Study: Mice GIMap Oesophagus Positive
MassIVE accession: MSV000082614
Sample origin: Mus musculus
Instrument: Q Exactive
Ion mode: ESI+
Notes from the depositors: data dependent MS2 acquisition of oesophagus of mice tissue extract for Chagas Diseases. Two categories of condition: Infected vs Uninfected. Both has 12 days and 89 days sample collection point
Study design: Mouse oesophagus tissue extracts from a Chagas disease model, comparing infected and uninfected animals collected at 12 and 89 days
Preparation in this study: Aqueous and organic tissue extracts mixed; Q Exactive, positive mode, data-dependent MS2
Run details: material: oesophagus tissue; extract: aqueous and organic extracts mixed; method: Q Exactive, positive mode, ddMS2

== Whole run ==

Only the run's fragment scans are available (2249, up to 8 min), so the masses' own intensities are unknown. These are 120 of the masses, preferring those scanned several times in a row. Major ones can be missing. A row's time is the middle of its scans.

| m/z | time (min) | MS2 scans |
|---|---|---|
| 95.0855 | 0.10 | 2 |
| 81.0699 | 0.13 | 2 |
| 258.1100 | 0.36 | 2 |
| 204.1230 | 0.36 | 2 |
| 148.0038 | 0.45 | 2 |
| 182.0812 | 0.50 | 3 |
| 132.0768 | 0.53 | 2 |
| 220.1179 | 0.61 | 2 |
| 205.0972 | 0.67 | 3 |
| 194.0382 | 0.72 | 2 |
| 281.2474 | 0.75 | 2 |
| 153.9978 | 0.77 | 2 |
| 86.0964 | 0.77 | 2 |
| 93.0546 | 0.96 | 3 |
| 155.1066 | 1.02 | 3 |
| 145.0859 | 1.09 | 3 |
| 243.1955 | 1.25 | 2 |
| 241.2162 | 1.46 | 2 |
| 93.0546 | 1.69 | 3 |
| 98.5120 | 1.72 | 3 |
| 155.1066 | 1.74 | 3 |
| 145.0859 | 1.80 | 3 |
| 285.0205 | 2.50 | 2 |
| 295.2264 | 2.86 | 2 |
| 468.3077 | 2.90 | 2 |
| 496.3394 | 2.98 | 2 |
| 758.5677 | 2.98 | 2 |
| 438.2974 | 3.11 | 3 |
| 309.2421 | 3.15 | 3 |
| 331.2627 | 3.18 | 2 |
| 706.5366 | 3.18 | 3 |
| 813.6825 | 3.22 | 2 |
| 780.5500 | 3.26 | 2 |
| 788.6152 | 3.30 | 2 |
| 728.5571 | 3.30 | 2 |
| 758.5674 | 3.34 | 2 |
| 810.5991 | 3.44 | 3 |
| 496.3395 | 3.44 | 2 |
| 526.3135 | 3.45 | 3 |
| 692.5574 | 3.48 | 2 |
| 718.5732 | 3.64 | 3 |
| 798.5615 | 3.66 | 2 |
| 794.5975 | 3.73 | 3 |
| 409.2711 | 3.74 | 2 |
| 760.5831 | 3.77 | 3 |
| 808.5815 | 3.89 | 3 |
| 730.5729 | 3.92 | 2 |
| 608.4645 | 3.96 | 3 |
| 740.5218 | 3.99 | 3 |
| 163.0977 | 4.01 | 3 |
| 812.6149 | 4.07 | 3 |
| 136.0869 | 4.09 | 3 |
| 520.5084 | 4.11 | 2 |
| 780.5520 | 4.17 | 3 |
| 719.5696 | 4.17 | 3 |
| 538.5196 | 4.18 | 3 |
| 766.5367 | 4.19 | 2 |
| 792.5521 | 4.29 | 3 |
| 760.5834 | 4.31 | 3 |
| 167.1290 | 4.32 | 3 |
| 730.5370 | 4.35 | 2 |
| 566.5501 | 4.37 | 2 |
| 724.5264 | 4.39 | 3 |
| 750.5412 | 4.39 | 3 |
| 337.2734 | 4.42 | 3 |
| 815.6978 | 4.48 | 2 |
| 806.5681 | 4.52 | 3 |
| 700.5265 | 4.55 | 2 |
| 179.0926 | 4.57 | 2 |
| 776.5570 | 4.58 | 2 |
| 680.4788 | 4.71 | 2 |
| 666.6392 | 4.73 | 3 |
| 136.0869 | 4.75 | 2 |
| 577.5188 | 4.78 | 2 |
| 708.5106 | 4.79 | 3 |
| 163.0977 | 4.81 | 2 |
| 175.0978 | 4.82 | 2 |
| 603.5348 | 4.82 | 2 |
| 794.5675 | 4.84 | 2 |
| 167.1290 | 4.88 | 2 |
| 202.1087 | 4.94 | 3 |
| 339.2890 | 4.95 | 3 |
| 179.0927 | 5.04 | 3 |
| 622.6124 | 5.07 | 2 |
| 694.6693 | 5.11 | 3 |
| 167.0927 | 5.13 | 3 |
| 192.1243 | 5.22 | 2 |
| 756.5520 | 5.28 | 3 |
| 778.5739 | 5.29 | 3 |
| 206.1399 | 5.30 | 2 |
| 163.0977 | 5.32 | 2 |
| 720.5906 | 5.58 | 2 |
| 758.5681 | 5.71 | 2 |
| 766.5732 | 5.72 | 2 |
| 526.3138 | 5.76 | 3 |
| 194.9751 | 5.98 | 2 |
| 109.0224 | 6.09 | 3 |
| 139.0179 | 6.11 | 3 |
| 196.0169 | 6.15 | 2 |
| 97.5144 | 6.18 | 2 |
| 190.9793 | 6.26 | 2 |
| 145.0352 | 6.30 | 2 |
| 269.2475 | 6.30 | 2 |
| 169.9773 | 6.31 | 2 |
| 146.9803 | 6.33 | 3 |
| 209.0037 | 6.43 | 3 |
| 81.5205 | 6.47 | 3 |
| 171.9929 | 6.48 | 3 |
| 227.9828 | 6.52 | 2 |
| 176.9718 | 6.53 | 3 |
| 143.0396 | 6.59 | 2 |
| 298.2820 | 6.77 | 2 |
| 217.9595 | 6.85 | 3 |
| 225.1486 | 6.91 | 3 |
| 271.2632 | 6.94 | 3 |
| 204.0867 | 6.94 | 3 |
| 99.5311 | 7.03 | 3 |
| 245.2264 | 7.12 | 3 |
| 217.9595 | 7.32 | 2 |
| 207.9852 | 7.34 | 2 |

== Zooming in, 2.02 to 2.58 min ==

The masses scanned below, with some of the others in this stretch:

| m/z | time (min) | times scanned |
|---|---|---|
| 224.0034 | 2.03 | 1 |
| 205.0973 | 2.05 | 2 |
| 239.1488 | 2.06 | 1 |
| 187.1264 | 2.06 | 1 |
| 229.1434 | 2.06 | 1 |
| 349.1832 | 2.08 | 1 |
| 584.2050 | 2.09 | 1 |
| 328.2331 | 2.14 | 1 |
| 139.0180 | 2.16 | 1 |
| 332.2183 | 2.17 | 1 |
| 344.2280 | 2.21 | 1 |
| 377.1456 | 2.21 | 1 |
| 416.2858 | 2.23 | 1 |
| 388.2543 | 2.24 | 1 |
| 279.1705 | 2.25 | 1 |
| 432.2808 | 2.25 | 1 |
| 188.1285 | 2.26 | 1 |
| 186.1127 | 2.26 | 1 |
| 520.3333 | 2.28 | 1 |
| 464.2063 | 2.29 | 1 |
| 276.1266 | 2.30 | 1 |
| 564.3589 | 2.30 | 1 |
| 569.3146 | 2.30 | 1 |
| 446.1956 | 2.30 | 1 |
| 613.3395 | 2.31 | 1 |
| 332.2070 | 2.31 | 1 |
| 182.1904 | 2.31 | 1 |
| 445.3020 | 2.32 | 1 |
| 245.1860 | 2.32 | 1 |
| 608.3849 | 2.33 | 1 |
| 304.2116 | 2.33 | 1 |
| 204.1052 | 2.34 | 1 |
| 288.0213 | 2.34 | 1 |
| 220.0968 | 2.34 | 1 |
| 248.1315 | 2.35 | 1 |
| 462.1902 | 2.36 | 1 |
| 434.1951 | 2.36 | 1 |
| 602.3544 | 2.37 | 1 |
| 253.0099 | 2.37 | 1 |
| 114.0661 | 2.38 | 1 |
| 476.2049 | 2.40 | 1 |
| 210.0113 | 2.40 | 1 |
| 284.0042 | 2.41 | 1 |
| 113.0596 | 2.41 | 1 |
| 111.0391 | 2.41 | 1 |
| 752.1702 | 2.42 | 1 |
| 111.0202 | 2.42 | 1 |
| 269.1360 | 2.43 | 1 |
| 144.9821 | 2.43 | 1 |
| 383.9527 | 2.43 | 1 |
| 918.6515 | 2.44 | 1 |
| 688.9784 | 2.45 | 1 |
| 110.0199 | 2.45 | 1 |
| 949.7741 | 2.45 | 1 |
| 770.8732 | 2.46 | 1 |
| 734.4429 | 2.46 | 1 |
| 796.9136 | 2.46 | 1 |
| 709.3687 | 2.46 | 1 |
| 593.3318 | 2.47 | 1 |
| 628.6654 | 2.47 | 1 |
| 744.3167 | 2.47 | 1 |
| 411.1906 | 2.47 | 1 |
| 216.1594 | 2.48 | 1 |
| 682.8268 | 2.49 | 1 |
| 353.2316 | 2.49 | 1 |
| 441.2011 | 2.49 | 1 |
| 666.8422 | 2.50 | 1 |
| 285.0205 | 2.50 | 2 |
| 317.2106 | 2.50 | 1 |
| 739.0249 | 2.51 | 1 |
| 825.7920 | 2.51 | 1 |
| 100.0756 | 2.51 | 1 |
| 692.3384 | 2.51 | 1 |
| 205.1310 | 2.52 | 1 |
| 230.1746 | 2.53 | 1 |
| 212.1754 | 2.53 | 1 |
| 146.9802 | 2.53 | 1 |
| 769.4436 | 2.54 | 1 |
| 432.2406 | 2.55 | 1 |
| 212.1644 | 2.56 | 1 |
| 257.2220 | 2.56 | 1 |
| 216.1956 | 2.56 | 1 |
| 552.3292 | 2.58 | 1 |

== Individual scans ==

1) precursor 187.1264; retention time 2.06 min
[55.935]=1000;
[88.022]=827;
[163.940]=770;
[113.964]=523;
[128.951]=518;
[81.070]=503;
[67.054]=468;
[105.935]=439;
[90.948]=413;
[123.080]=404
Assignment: Best ion formula, uncertain: C9H19N2S+. This spectrum alone may not be enough to confirm it. Some main peaks are unassigned, so the spectrum may be mixed.

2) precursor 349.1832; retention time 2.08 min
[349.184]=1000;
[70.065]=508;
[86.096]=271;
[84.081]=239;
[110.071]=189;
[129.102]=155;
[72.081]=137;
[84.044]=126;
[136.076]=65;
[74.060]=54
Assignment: Tentative formulas, best first: C12H25N6O6+, score 0.26. Small ions: 136.076 C8H10NO+, 129.102 C6H13N2O+, 110.071 C5H8N3+, 86.096 C5H12N+, 84.081 C5H10N+, 84.044 C4H6NO+, 74.060 C3H8NO+, 72.081 C4H10N+, 70.065 C4H8N+. Often a marker: 110.071 (histidine immonium), 86.096 (leucine or isoleucine immonium), 84.081 (lysine or pipecolate immonium); isomers are possible.

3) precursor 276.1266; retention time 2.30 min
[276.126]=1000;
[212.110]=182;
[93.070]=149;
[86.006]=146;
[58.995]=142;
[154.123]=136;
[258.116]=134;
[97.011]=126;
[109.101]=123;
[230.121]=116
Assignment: [M+H]+ of C12H21NO4S; best candidate, uncertain: 2-(7-carboxyheptyl)-1,3-thiazolidine-4-carboxylic acid, O=C(O)CCCCCCCC1NC(C(=O)O)CS1. Confidence 0.68.
Peak assignments: 276.126: C12H22NO4S+ (precursor) | 258.116: C12H20NO3S+ (loss of H2O) | 230.121: C11H20NO2S+ (loss of CH2O2) | 212.110: C11H18NOS+ (loss of CH2O2 + H2O) | 154.123: C9H16NO+ | 109.101: C8H13+ | 97.011: C5H5S+ | 93.070: C7H9+ | 86.006: C3H4NS+ | 58.995: C2H3S+
Candidates for C12H21NO4S [M+H]+, with the chance of each: 2-(7-carboxyheptyl)-1,3-thiazolidine-4-carboxylic acid, O=C(O)CCCCCCCC1NC(C(=O)O)CS1, p=68% | not listed, p=32%

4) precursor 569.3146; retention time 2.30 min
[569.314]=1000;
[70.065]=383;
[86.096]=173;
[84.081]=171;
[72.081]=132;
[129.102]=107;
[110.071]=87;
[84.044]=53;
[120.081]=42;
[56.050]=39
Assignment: Small ions: 129.102 C6H13N2O+, 120.081 C8H10N+, 110.071 C5H8N3+, 86.096 C5H12N+, 84.081 C5H10N+, 84.044 C4H6NO+, 72.081 C4H10N+, 70.065 C4H8N+, 56.050 C3H6N+. Often a marker: 110.071 (histidine immonium), 86.096 (leucine or isoleucine immonium), 84.081 (lysine or pipecolate immonium); isomers are possible.

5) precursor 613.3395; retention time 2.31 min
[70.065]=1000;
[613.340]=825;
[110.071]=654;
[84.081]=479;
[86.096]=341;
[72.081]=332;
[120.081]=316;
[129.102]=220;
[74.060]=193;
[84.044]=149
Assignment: Small ions: 129.102 C6H13N2O+, 120.081 C8H10N+, 110.071 C5H8N3+, 86.096 C5H12N+, 84.081 C5H10N+, 84.044 C4H6NO+, 74.060 C3H8NO+, 72.081 C4H10N+, 70.065 C4H8N+. Often a marker: 120.081 (phenylalanine immonium), 110.071 (histidine immonium), 86.096 (leucine or isoleucine immonium); isomers are possible.

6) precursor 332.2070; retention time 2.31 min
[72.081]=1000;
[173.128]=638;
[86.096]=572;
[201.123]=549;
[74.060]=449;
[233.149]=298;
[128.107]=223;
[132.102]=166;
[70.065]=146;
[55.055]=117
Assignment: Small ions: 173.128 C8H17N2O2+, 132.102 C6H14NO2+, 128.107 C7H14NO+, 86.096 C5H12N+, 74.060 C3H8NO+, 72.081 C4H10N+, 70.065 C4H8N+, 55.055 C4H7+. Often a marker: 86.096 (leucine or isoleucine immonium); isomers are possible.

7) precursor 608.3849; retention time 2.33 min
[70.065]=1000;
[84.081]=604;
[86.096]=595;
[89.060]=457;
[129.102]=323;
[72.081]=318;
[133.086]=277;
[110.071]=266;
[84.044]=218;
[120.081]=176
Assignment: Best ion formula, uncertain: C26H58NO14+. Confidence 0.78.
Peak assignments: 133.086: C6H13O3+ | 89.060: C4H9O2+

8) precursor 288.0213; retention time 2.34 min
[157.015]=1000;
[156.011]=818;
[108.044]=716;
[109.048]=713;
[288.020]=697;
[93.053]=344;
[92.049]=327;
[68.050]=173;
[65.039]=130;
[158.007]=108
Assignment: [M+H]+ of C10H10ClN3O3S; best candidate, uncertain: Cc1onc(NS(=O)(=O)c2ccc(N)cc2)c1Cl. A better scan would help confirm this. Confidence 0.51.
Peak assignments: 288.020: C10H11ClN3O3S+ (precursor) | 156.011: C6H6NO2S+ | 108.044: C6H6NO+ | 92.049: C6H6N+ | 68.050: C4H6N+ | 65.039: C5H5+
Candidates for C10H10ClN3O3S [M+H]+, with the chance of each: Cc1onc(NS(=O)(=O)c2ccc(N)cc2)c1Cl, p=51% | not listed, p=49%

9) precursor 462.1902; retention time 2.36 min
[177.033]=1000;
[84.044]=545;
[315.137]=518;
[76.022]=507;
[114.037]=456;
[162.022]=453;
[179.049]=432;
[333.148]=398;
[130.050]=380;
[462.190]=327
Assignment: C19H32N3O8S+; most likely C19H31N3O8S as [M+H]+. No structure assigned. Confidence 0.86. Class: Carboxylic acids and derivatives.
Peak assignments: 462.190: C19H32N3O8S+ (precursor) | 333.148: C14H25N2O5S+ | 315.137: C14H23N2O4S+ | 162.022: C5H8NO3S+ | 130.050: C5H8NO3+ | 114.037: C5H8NS+ | 84.044: C4H6NO+ | 76.022: C2H6NS+
Candidates for C19H31N3O8S [M+H]+, with the chance of each: CCCCCC1OC(=O)CC1SCC(NC(=O)CCC(N)C(=O)O)C(=O)NCC(=O)O (in silico), p=8% | CCCCC=CC(CC(=O)O)SCC(NC(=O)CCC(N)C(=O)O)C(=O)NCC(=O)O (in silico), p=3% | not listed, p=89%

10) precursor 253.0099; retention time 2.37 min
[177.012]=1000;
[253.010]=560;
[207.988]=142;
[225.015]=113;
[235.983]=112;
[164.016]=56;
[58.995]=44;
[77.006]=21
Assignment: [M+H]+ of C10H8N2O2S2; best candidate, uncertain: Oc1ccc2nc(C3=NC(O)CS3)sc2c1. Confidence 0.63.
Peak assignments: 253.010: C10H9N2O2S2+ (precursor) | 235.983: C10H6NO2S2+ (loss of NH3) | 225.015: C9H9N2OS2+ (loss of CO) | 207.988: C9H6NOS2+ (loss of CH3NO) | 177.012: C8H5N2OS+ (loss of C2H4OS) | 164.016: C8H6NOS+ (loss of C2H3NOS) | 58.995: C2H3S+
Candidates for C10H8N2O2S2 [M+H]+, with the chance of each: Oc1ccc2nc(C3=NC(O)CS3)sc2c1, p=63% | Oc1cccc2sc(C3=NC(O)CS3)nc12 (in silico), p=3% | not listed, p=34%

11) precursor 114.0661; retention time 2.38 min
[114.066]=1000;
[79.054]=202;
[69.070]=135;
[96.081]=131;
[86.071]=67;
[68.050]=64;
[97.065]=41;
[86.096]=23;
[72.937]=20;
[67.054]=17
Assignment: Composition C4H8N3O+; not identified further.

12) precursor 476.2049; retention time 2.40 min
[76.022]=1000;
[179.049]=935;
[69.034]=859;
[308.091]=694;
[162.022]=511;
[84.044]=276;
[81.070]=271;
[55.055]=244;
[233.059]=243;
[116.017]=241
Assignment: Best ion formula, uncertain: C20H34N3O8S+. Confidence 0.69. Class: Carboxylic acids and derivatives.
Peak assignments: 308.091: C10H18N3O6S+ | 162.022: C5H8NO3S+ | 116.017: C4H6NOS+ | 84.044: C4H6NO+ | 81.070: C6H9+ | 76.022: C2H6NS+ | 69.034: C4H5O+ | 55.055: C4H7+
Candidates for C20H33N3O8S [M+H]+, with the chance of each: CCCCCC1OC1C(CC=O)SCC(NC(=O)CCC(N)C(=O)O)C(=O)NCC(=O)O (in silico), p=7% | CCCCCC(O)C(C=CC=O)SCC(NC(=O)CCC(N)C(=O)O)C(=O)NCC(=O)O (in silico), p=4% | not listed, p=89%

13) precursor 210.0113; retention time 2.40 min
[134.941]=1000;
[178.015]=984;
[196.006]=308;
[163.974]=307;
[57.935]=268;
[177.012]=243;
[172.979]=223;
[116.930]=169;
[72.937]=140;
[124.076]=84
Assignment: Not annotated.

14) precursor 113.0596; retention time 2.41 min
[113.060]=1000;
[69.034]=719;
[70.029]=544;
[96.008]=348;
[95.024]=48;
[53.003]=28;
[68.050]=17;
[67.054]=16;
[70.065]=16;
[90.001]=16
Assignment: Composition C6H9O2+; not identified further.

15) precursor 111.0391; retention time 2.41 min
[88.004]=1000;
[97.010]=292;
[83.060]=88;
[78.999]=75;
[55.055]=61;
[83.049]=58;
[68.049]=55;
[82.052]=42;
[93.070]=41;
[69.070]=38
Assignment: Unknown.

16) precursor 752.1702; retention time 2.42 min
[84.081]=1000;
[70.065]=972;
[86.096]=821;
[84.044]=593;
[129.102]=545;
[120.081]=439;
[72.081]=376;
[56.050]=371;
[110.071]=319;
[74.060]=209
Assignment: Small ions: 129.102 C6H13N2O+, 120.081 C8H10N+, 110.071 C5H8N3+, 86.096 C5H12N+, 84.081 C5H10N+, 84.044 C4H6NO+, 74.060 C3H8NO+, 72.081 C4H10N+, 70.065 C4H8N+, 56.050 C3H6N+. Often a marker: 120.081 (phenylalanine immonium), 110.071 (histidine immonium), 86.096 (leucine or isoleucine immonium); isomers are possible.

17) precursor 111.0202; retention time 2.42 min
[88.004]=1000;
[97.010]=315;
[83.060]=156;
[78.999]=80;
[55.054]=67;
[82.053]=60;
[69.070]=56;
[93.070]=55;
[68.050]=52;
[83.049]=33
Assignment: Unknown.

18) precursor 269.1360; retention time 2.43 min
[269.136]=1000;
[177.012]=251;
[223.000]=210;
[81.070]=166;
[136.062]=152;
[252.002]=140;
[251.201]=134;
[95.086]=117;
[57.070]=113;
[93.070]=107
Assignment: Best ion formula, uncertain: C12H22NaO5+. Another ion of the same compound would help confirm this. Confidence 0.65.
Peak assignments: 269.136: C12H22NaO5+ (precursor) | 95.086: C7H11+ | 93.070: C7H9+ | 81.070: C6H9+ | 57.070: C4H9+

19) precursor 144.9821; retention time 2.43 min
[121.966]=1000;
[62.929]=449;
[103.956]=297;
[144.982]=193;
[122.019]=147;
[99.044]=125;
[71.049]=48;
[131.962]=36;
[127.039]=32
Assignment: Reads as inorganic or metal-containing ion. A better scan would help confirm this. Confidence 0.78.

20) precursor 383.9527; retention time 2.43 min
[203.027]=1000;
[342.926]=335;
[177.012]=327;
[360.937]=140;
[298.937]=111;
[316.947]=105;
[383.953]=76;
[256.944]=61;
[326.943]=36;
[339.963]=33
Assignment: Reads as inorganic or metal-containing ion. Confidence 0.80.

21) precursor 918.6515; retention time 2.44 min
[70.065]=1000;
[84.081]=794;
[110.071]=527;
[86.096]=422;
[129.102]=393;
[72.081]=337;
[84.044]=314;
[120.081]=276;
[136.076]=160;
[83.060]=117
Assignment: Small ions: 136.076 C8H10NO+, 129.102 C6H13N2O+, 120.081 C8H10N+, 110.071 C5H8N3+, 86.096 C5H12N+, 84.081 C5H10N+, 84.044 C4H6NO+, 83.060 C4H7N2+, 72.081 C4H10N+, 70.065 C4H8N+. Often a marker: 136.076 (tyrosine immonium), 120.081 (phenylalanine immonium), 110.071 (histidine immonium); isomers are possible.

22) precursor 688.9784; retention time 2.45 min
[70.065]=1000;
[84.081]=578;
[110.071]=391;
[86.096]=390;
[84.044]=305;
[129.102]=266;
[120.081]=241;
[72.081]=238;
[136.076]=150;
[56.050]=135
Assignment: Small ions: 136.076 C8H10NO+, 129.102 C6H13N2O+, 120.081 C8H10N+, 110.071 C5H8N3+, 86.096 C5H12N+, 84.081 C5H10N+, 84.044 C4H6NO+, 72.081 C4H10N+, 70.065 C4H8N+, 56.050 C3H6N+. Often a marker: 136.076 (tyrosine immonium), 120.081 (phenylalanine immonium), 110.071 (histidine immonium); isomers are possible.

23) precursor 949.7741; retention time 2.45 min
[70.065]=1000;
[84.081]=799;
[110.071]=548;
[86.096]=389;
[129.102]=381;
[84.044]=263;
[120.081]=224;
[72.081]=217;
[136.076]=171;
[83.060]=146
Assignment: Small ions: 136.076 C8H10NO+, 129.102 C6H13N2O+, 120.081 C8H10N+, 110.071 C5H8N3+, 86.096 C5H12N+, 84.081 C5H10N+, 84.044 C4H6NO+, 83.060 C4H7N2+, 72.081 C4H10N+, 70.065 C4H8N+. Often a marker: 136.076 (tyrosine immonium), 120.081 (phenylalanine immonium), 110.071 (histidine immonium); isomers are possible.

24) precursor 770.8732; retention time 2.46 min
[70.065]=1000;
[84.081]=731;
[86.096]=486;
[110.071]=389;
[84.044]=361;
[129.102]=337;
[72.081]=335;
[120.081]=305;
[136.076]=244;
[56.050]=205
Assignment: Small ions: 136.076 C8H10NO+, 129.102 C6H13N2O+, 120.081 C8H10N+, 110.071 C5H8N3+, 86.096 C5H12N+, 84.081 C5H10N+, 84.044 C4H6NO+, 72.081 C4H10N+, 70.065 C4H8N+, 56.050 C3H6N+. Often a marker: 136.076 (tyrosine immonium), 120.081 (phenylalanine immonium), 110.071 (histidine immonium); isomers are possible.

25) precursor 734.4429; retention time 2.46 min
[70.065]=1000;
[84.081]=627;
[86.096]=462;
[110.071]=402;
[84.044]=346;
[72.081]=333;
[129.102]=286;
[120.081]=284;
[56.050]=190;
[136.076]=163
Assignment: Tentative formulas, best first: C35H64N3O13+, score 0.08. Small ions: 136.076 C8H10NO+, 129.102 C6H13N2O+, 120.081 C8H10N+, 110.071 C5H8N3+, 86.096 C5H12N+, 84.081 C5H10N+, 84.044 C4H6NO+, 72.081 C4H10N+, 70.065 C4H8N+, 56.050 C3H6N+. Often a marker: 136.076 (tyrosine immonium), 120.081 (phenylalanine immonium), 110.071 (histidine immonium); isomers are possible.

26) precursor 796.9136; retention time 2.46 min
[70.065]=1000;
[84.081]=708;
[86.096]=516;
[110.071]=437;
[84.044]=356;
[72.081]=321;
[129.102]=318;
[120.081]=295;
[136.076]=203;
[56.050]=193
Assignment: Small ions: 136.076 C8H10NO+, 129.102 C6H13N2O+, 120.081 C8H10N+, 110.071 C5H8N3+, 86.096 C5H12N+, 84.081 C5H10N+, 84.044 C4H6NO+, 72.081 C4H10N+, 70.065 C4H8N+, 56.050 C3H6N+. Often a marker: 136.076 (tyrosine immonium), 120.081 (phenylalanine immonium), 110.071 (histidine immonium); isomers are possible.

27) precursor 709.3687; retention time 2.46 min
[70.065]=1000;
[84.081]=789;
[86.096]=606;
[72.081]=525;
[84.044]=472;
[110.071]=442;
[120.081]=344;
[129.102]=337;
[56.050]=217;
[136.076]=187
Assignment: Tentative formulas, best first: C39H53N2O10+, score 0.15. Small ions: 136.076 C8H10NO+, 129.102 C6H13N2O+, 120.081 C8H10N+, 110.071 C5H8N3+, 86.096 C5H12N+, 84.081 C5H10N+, 84.044 C4H6NO+, 72.081 C4H10N+, 70.065 C4H8N+, 56.050 C3H6N+. Often a marker: 136.076 (tyrosine immonium), 120.081 (phenylalanine immonium), 110.071 (histidine immonium); isomers are possible.

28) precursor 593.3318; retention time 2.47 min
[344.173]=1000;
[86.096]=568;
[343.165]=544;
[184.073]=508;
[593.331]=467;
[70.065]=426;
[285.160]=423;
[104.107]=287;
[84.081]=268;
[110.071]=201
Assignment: Small ions: 110.071 C5H8N3+, 104.107 C5H14NO+, 86.096 C5H12N+, 84.081 C5H10N+, 70.065 C4H8N+. Often a marker: 110.071 (histidine immonium), 104.107 (choline), 84.081 (lysine or pipecolate immonium); isomers are possible.

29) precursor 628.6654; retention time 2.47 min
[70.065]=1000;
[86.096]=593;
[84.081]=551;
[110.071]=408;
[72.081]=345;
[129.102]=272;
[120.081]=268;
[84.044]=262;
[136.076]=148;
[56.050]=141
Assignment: Small ions: 136.076 C8H10NO+, 129.102 C6H13N2O+, 120.081 C8H10N+, 110.071 C5H8N3+, 86.096 C5H12N+, 84.081 C5H10N+, 84.044 C4H6NO+, 72.081 C4H10N+, 70.065 C4H8N+, 56.050 C3H6N+. Often a marker: 120.081 (phenylalanine immonium), 110.071 (histidine immonium), 84.081 (lysine or pipecolate immonium); isomers are possible.

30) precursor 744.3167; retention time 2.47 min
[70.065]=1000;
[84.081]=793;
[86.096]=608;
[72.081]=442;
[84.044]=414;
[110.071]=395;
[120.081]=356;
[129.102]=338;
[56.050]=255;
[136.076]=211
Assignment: Small ions: 136.076 C8H10NO+, 129.102 C6H13N2O+, 120.081 C8H10N+, 110.071 C5H8N3+, 86.096 C5H12N+, 84.081 C5H10N+, 84.044 C4H6NO+, 72.081 C4H10N+, 70.065 C4H8N+, 56.050 C3H6N+. Often a marker: 136.076 (tyrosine immonium), 120.081 (phenylalanine immonium), 110.071 (histidine immonium); isomers are possible.

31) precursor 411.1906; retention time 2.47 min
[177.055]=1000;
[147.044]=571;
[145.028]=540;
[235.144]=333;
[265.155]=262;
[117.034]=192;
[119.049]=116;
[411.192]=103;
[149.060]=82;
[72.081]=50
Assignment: Likely COc1cc(C=CC(=O)NCCCCNC(=O)C=Cc2ccc(O)cc2)ccc1O (C23H26N2O5, [M+H]+). Confidence 0.73. Class: Cinnamic acids and derivatives.
Peak assignments: 411.192: C23H27N2O5+ (precursor) | 265.155: C14H21N2O3+ | 235.144: C13H19N2O2+ | 177.055: C10H9O3+ feruloyl acylium | 149.060: C9H9O2+ | 147.044: C9H7O2+ coumaroyl acylium | 145.028: C9H5O2+ | 119.049: C8H7O+ | 117.034: C8H5O+ | 72.081: C4H10N+
Candidates for C23H26N2O5 [M+H]+, with the chance of each: COc1cc(C=CC(=O)NCCCCNC(=O)C=Cc2ccc(O)cc2)ccc1O, p=73% | Coumaroyl feruloylputrescine, COc1cc(C=CC(=O)N(CCCCN)C(=O)C=Cc2ccc(O)cc2)ccc1O, p=4% | not listed, p=23%

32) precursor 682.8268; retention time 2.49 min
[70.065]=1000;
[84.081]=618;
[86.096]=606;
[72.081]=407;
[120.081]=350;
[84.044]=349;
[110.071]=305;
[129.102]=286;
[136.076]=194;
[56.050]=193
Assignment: Small ions: 136.076 C8H10NO+, 129.102 C6H13N2O+, 120.081 C8H10N+, 110.071 C5H8N3+, 86.096 C5H12N+, 84.081 C5H10N+, 84.044 C4H6NO+, 72.081 C4H10N+, 70.065 C4H8N+, 56.050 C3H6N+. Often a marker: 136.076 (tyrosine immonium), 120.081 (phenylalanine immonium), 110.071 (histidine immonium); isomers are possible.

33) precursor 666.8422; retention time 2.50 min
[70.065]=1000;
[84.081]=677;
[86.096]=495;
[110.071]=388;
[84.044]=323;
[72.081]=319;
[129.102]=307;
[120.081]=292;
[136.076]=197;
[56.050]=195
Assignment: Small ions: 136.076 C8H10NO+, 129.102 C6H13N2O+, 120.081 C8H10N+, 110.071 C5H8N3+, 86.096 C5H12N+, 84.081 C5H10N+, 84.044 C4H6NO+, 72.081 C4H10N+, 70.065 C4H8N+, 56.050 C3H6N+. Often a marker: 136.076 (tyrosine immonium), 120.081 (phenylalanine immonium), 110.071 (histidine immonium); isomers are possible.

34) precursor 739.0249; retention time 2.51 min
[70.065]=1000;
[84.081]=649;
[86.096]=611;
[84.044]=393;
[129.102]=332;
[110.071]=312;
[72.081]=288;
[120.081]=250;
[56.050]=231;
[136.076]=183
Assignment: Small ions: 136.076 C8H10NO+, 129.102 C6H13N2O+, 120.081 C8H10N+, 110.071 C5H8N3+, 86.096 C5H12N+, 84.081 C5H10N+, 84.044 C4H6NO+, 72.081 C4H10N+, 70.065 C4H8N+, 56.050 C3H6N+. Often a marker: 136.076 (tyrosine immonium), 120.081 (phenylalanine immonium), 110.071 (histidine immonium); isomers are possible.

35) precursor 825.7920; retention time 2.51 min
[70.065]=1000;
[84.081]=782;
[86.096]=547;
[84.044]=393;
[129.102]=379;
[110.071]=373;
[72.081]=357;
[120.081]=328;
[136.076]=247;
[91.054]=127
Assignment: Small ions: 136.076 C8H10NO+, 129.102 C6H13N2O+, 120.081 C8H10N+, 110.071 C5H8N3+, 91.054 C7H7+, 86.096 C5H12N+, 84.081 C5H10N+, 84.044 C4H6NO+, 72.081 C4H10N+, 70.065 C4H8N+. Often a marker: 136.076 (tyrosine immonium), 120.081 (phenylalanine immonium), 110.071 (histidine immonium); isomers are possible.

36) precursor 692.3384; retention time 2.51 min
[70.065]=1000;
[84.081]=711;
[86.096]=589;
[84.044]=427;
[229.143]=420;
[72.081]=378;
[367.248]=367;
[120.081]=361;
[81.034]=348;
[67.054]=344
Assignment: Small ions: 120.081 C8H10N+, 86.096 C5H12N+, 84.081 C5H10N+, 84.044 C4H6NO+, 81.034 C5H5O+, 72.081 C4H10N+, 70.065 C4H8N+, 67.054 C5H7+. Often a marker: 120.081 (phenylalanine immonium), 86.096 (leucine or isoleucine immonium), 84.081 (lysine or pipecolate immonium); isomers are possible.

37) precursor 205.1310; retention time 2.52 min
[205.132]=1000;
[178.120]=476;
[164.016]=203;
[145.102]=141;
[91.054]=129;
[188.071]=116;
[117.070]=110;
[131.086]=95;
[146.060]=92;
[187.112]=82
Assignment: Best ion formula, uncertain: C10H18N2NaO+. A better scan would help confirm this. Confidence 0.75.
Peak assignments: 205.132: C10H18N2NaO+ (precursor) | 178.120: C9H17NNaO+ (loss of HCN) | 131.086: C10H11+ | 117.070: C9H9+ | 91.054: C7H7+

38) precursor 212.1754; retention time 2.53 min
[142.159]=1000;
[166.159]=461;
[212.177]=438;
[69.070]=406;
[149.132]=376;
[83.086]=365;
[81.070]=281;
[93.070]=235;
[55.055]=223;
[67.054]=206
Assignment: Best ion formula, uncertain: C11H22N3O+. Another ion of the same compound would help confirm this. Confidence 0.70.
Peak assignments: 212.177: C11H22N3O+ (precursor) | 142.159: C9H20N+ (loss of C2H2N2O) | 93.070: C7H9+ | 83.086: C6H11+ | 81.070: C6H9+ | 69.070: C5H9+ | 67.054: C5H7+ | 55.055: C4H7+

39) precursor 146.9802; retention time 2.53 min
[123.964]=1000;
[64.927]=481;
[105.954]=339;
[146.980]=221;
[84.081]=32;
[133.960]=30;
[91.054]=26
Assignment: Reads as inorganic or metal-containing ion. Confidence 0.80.

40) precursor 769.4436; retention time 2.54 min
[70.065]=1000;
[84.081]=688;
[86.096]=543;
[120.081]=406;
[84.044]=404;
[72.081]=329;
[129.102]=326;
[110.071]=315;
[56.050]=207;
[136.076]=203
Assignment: Small ions: 136.076 C8H10NO+, 129.102 C6H13N2O+, 120.081 C8H10N+, 110.071 C5H8N3+, 86.096 C5H12N+, 84.081 C5H10N+, 84.044 C4H6NO+, 72.081 C4H10N+, 70.065 C4H8N+, 56.050 C3H6N+. Often a marker: 136.076 (tyrosine immonium), 120.081 (phenylalanine immonium), 110.071 (histidine immonium); isomers are possible.

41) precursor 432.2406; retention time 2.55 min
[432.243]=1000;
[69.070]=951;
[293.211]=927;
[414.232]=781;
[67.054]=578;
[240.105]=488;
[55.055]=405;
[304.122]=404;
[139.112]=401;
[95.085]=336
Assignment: Tentative formulas, best first: C21H38NO6S+, score 0.62. The first would be C21H37NO6S as [M+H]+. Assuming C21H38NO6S+: peaks explained: 414.232 C21H36NO5S+, 304.122 C13H22NO5S+, 293.211 C18H29O3+, 240.105 C12H18NO2S+, 139.112 C9H15O+, 95.085 C7H11+, 69.070 C5H9+, 67.054 C5H7+, 55.055 C4H7+.

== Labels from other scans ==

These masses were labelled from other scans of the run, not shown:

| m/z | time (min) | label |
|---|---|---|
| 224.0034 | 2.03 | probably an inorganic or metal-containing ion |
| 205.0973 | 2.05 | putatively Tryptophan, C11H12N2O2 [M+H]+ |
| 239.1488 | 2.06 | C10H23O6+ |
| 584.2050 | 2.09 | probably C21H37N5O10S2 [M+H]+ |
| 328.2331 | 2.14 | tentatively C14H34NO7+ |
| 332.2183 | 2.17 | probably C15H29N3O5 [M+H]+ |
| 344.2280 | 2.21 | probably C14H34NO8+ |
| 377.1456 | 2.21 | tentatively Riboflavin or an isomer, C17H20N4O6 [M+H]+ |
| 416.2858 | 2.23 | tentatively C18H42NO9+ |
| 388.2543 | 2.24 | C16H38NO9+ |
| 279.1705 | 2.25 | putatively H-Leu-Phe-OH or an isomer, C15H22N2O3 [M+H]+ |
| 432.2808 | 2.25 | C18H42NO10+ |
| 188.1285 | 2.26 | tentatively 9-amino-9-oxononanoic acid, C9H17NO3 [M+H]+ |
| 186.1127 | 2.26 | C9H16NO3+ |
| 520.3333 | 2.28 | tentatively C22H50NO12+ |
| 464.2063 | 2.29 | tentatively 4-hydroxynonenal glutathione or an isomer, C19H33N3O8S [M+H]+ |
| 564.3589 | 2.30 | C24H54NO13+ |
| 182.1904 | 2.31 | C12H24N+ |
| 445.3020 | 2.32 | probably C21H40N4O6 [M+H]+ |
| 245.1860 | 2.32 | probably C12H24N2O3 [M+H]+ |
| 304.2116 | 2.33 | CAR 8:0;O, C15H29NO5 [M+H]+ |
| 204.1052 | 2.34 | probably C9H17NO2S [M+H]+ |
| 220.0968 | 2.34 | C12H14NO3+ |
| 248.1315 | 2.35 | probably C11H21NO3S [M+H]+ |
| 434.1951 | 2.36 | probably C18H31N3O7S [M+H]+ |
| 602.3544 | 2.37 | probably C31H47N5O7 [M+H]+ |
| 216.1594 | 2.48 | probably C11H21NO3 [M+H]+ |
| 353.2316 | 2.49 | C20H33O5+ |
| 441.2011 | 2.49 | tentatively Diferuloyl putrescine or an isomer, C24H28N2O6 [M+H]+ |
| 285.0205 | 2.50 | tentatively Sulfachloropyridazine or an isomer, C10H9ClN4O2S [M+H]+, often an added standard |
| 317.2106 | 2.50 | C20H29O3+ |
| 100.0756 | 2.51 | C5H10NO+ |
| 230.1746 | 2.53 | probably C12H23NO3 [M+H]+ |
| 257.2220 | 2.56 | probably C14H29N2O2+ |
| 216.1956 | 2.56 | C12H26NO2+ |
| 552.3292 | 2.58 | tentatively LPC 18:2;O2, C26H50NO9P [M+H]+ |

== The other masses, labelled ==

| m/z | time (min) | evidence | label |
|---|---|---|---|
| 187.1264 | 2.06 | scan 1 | tentatively C9H19N2S+ (the spectrum may be mixed) |
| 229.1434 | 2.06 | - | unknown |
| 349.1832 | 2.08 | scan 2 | unknown |
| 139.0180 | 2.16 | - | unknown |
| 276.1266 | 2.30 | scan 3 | tentatively 2-(7-carboxyheptyl)-1,3-thiazolidine-4-carboxylic acid, C12H21NO4S [M+H]+ |
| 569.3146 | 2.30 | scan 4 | unknown |
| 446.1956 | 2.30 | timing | probably [M+H-H2O]+ of the molecule that gives 464.2063 (tentatively 4-hydroxynonenal glutathione or an isomer) |
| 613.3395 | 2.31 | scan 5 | unknown |
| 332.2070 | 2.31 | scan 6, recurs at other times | unknown (perhaps background, or a peak's tail) |
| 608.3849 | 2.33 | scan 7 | tentatively C26H58NO14+ |
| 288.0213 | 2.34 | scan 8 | tentatively Cc1onc(NS(=O)(=O)c2ccc(N)cc2)c1Cl, C10H10ClN3O3S [M+H]+, often an added standard |
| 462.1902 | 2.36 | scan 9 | probably C19H31N3O8S [M+H]+ |
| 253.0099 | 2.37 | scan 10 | tentatively Oc1ccc2nc(C3=NC(O)CS3)sc2c1, C10H8N2O2S2 [M+H]+ |
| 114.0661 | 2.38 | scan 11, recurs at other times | probably C4H8N3O+ (perhaps background, or a peak's tail) |
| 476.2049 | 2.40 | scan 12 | tentatively C20H34N3O8S+ |
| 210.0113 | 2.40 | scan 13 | unknown |
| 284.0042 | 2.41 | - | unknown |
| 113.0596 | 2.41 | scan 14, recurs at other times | probably C6H9O2+ (perhaps background, or a peak's tail) |
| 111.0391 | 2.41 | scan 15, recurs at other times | unknown (perhaps background, or a peak's tail) |
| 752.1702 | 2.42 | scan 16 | unknown |
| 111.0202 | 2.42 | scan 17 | unknown |
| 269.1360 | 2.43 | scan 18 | tentatively C12H22NaO5+ |
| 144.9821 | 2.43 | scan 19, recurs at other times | probably an inorganic or metal-containing ion (perhaps background, or a peak's tail) |
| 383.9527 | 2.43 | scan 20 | probably an inorganic or metal-containing ion |
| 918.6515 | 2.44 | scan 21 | unknown |
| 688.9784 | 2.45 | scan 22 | unknown |
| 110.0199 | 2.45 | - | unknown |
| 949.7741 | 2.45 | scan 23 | unknown |
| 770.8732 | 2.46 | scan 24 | unknown |
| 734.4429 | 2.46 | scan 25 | unknown |
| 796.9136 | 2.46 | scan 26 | unknown |
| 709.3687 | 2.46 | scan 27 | unknown |
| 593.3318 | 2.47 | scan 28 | unknown |
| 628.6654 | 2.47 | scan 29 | unknown |
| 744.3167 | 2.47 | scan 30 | unknown |
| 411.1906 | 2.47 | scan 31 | likely COc1cc(C=CC(=O)NCCCCNC(=O)C=Cc2ccc(O)cc2)ccc1O, C23H26N2O5 [M+H]+ |
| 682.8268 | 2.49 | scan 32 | unknown |
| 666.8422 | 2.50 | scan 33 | unknown |
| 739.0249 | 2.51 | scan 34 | unknown |
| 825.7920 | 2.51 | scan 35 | unknown |
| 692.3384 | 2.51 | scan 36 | unknown |
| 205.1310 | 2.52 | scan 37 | tentatively C10H18N2NaO+ |
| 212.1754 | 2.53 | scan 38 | tentatively C11H22N3O+ |
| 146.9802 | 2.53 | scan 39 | probably an inorganic or metal-containing ion |
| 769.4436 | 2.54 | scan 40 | unknown |
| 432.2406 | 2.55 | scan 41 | unknown |
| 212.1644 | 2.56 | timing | probably [M+H-H2O]+ of the molecule that gives 230.1746 (C12H23NO3) |

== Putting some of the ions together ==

- At 2.29 min, 2 masses probably come from one molecule, tentatively 4-hydroxynonenal glutathione or an isomer (C19H33N3O8S): 464.2063 [M+H]+ and 446.1956 [M+H-H2O]+.
- At 2.53 min, 2 masses probably come from one molecule, C12H23NO3: 230.1746 [M+H]+ and 212.1644 [M+H-H2O]+.